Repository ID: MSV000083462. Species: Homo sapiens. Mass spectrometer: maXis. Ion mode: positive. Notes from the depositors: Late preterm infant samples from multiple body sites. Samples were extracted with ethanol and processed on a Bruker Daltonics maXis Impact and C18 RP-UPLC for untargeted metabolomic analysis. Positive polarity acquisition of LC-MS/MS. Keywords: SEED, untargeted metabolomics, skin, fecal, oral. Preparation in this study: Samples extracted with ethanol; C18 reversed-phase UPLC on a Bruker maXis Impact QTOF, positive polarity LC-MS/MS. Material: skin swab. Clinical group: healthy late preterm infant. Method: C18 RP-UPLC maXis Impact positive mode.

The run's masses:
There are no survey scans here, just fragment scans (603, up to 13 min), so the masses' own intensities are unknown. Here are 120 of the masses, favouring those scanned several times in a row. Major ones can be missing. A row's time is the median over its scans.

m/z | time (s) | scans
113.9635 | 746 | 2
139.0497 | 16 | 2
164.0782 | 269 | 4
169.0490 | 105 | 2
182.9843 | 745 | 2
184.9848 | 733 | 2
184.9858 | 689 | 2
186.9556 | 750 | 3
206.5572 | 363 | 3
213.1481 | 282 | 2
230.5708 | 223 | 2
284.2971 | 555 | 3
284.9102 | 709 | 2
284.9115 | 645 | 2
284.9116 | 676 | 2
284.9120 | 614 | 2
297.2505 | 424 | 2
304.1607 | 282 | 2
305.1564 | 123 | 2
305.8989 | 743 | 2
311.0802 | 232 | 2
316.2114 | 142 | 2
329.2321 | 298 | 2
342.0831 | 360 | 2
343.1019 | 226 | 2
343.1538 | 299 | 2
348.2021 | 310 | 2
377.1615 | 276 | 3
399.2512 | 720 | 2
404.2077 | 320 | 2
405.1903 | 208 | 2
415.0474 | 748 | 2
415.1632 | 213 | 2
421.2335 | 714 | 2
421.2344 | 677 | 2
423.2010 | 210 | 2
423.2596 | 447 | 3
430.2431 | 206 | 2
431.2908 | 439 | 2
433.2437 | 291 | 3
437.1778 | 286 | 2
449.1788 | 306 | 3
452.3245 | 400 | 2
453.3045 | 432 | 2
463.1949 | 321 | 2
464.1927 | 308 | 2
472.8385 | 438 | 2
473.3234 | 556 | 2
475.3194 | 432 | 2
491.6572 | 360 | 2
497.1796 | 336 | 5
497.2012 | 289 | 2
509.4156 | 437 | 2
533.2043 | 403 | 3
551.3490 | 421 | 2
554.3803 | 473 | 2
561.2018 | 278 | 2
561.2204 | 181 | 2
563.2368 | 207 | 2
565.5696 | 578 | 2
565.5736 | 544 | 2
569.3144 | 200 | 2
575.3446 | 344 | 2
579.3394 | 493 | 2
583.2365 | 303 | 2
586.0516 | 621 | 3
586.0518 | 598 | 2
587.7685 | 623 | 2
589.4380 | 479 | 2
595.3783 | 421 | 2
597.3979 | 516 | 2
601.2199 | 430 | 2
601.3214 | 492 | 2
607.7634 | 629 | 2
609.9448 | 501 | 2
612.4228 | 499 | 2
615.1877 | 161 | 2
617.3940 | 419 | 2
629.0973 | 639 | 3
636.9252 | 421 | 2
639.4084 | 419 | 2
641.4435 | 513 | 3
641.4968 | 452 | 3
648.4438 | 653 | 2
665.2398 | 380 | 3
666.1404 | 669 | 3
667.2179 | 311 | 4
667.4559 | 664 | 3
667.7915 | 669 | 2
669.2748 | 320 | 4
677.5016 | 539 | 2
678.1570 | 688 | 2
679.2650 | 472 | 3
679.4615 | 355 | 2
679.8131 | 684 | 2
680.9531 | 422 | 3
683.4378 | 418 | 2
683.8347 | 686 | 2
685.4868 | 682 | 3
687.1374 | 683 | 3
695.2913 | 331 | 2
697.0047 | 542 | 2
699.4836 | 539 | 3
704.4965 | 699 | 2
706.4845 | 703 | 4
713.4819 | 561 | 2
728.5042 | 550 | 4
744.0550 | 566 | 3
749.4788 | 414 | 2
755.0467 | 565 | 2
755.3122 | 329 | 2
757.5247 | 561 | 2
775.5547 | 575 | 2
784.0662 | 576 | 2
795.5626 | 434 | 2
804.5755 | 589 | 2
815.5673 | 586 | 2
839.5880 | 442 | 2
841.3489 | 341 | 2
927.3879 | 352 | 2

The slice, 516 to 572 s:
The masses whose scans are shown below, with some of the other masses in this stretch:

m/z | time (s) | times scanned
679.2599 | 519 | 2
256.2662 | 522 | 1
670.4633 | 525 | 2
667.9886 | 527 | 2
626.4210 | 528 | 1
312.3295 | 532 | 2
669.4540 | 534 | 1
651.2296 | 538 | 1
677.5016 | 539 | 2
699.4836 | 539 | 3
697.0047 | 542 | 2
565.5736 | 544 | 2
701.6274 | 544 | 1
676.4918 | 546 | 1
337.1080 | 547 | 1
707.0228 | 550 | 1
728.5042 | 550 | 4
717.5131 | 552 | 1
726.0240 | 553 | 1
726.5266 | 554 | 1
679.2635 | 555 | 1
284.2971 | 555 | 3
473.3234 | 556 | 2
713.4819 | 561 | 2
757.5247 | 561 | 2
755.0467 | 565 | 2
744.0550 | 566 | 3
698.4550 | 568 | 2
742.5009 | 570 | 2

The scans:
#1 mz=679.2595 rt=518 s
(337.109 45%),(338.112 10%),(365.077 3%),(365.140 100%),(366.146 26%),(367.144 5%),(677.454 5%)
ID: Candidate ion formulas, none certain: C33H43O15+, score 0.41.

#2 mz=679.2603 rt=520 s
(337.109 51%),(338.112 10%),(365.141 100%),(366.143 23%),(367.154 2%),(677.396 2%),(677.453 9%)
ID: Candidate ion formulas, none certain: C33H43O15+, score 0.33.

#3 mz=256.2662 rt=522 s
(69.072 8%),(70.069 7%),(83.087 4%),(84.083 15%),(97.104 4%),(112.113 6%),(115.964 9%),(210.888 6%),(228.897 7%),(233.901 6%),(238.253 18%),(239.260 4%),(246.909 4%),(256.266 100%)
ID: Ion formula C16H34NO+; adduct and structure open. A better scan would help confirm this.

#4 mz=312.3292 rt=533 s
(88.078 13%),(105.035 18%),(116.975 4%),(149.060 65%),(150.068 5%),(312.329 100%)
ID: Ion formula C20H42NO+; adduct and structure open. A better scan would help confirm this.

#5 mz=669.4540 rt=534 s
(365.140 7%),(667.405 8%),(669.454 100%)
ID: Best ion formula, uncertain: C35H67NaO8P+. This ion alone may not settle the call.

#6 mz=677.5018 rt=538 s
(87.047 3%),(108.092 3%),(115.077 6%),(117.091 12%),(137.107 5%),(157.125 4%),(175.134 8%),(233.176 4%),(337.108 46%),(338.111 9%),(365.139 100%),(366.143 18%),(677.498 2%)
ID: Best ion formula, uncertain: C37H70N2NaO7+. A better scan would help confirm this.

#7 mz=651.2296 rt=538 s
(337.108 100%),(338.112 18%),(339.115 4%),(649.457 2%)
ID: Candidate ion formulas, none certain: C31H39O15+, score 0.27.

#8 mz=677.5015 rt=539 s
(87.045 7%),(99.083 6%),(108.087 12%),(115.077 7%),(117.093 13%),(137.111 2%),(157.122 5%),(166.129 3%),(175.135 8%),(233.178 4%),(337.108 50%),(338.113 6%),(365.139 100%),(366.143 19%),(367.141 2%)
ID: Best ion formula, uncertain: C37H70N2NaO7+. A better scan would help confirm this.

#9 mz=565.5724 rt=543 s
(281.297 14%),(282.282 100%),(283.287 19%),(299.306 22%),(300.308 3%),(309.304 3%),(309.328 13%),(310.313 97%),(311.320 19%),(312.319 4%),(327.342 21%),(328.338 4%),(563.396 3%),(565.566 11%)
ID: [M+H]+ of C36H72N2O2; a weak lead is N-[2-(hexadecanoylamino)ethyl]octadecanamide, CCCCCCCCCCCCCCCCCC(=O)NCCNC(=O)CCCCCCCCCCCCCCC or something close to it. A better scan would help confirm this. (p = 0.67).
Peak formulas, by exact mass:
- 281.297 C18H37N2+
- 282.282 C18H36NO+
- 299.306 C18H39N2O+
- 309.328 C20H41N2+
- 310.313 C20H40NO+
- 565.566 C36H73N2O2+ (precursor)

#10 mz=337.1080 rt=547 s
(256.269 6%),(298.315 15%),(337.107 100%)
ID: Best ion formula, uncertain: C18H18NaO5+. A better scan would help confirm this.

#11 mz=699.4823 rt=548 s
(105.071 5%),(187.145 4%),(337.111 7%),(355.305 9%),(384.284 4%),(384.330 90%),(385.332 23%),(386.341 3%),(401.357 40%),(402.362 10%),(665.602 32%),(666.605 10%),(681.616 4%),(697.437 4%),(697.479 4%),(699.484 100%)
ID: Tentatively the lipid PC 30:4 (C38H68NO8P, [M+H]+). The selected precursor is its M+1 isotope peak. (p = 0.61)

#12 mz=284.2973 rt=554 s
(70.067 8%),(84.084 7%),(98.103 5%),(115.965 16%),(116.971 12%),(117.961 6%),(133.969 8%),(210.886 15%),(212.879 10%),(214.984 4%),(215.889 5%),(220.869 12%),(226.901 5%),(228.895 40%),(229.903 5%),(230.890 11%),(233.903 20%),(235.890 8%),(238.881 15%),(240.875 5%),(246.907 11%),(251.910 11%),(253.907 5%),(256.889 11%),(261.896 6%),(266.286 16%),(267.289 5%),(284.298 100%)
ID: Best ion formula, uncertain: C18H38NO+. A better scan would help confirm this. Much of the strong signal is not assigned to this ion.

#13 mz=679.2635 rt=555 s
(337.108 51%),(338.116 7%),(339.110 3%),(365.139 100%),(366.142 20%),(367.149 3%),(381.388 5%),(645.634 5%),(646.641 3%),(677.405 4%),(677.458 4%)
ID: Candidate ion formulas, none certain: C33H43O15+, score 0.29.

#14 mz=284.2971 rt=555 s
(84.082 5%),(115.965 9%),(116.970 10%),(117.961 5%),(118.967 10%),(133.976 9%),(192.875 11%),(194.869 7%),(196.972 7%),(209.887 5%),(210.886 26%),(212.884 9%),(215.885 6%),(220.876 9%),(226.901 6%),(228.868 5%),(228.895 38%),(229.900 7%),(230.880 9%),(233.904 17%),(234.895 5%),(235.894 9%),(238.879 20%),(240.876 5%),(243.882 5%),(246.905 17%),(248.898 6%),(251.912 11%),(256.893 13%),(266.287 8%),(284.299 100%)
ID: Reads as inorganic or metal-containing ion. (p = 0.80)

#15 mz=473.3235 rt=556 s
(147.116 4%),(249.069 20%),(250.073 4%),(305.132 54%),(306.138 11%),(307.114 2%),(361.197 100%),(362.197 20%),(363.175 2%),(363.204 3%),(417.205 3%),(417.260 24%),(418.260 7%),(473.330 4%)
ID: Best ion formula, uncertain: C29H46O3P+. A better scan would help confirm this.

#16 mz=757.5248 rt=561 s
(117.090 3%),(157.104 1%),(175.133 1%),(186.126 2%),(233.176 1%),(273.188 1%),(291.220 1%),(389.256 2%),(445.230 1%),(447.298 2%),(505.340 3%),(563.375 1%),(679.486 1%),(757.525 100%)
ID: Best ion formula, uncertain: C42H75N2NaO6P+. This ion alone may not settle the call. (p = 0.82).
Peak formulas, by exact mass:
- 117.090 C6H13O2+
- 175.133 C9H19O3+
- 757.525 C42H75N2NaO6P+ (precursor)

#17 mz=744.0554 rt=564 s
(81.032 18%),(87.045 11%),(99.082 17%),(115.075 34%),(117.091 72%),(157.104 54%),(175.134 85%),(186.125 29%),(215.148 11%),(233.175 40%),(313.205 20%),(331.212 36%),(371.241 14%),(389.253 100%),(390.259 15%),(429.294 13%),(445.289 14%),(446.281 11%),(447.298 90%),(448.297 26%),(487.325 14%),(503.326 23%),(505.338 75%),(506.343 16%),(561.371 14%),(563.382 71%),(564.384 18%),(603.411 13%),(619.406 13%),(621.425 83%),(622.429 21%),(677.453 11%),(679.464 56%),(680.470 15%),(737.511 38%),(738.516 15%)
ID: Low-mass fragments fit 87.045 C4H7O2+.

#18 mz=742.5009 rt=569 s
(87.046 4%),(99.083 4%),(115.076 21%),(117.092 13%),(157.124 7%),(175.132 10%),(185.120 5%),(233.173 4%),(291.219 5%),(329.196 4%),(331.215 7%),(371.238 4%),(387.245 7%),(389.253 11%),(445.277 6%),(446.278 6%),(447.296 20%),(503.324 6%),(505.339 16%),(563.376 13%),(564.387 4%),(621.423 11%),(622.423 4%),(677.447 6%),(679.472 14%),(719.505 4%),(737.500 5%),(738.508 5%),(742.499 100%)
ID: Low-mass fragments fit 157.124 C9H17O2+, 87.046 C4H7O2+. Candidate ion formulas, none certain: C40H73NO9P+, score 0.26.

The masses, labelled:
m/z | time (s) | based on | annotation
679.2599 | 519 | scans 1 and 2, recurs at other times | not assigned (perhaps background, or a peak's tail)
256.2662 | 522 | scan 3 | probably C16H34NO+
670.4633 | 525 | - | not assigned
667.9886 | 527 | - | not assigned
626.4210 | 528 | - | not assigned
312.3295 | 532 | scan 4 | probably C20H42NO+
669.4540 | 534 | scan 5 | tentatively C35H67NaO8P+
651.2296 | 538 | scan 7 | not assigned
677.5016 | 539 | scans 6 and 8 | tentatively C37H70N2NaO7+
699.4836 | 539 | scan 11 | perhaps an isotope peak of C38H69NO8P+
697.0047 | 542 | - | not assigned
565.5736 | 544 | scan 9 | tentatively N-[2-(hexadecanoylamino)ethyl]octadecanamide or an isomer, C36H72N2O2 [M+H]+, usually a lab contaminant
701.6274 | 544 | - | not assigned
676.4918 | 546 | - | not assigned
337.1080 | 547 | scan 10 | tentatively C18H18NaO5+
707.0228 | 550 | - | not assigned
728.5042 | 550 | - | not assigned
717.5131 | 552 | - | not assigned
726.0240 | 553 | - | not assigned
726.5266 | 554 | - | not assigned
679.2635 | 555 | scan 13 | not assigned
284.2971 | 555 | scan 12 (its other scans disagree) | tentatively C18H38NO+ (the spectrum may be mixed)
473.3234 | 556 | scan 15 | tentatively C29H46O3P+
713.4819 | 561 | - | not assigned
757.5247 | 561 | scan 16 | tentatively C42H75N2NaO6P+
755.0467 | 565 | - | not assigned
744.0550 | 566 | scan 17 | not assigned
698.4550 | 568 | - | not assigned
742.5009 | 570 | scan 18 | not assigned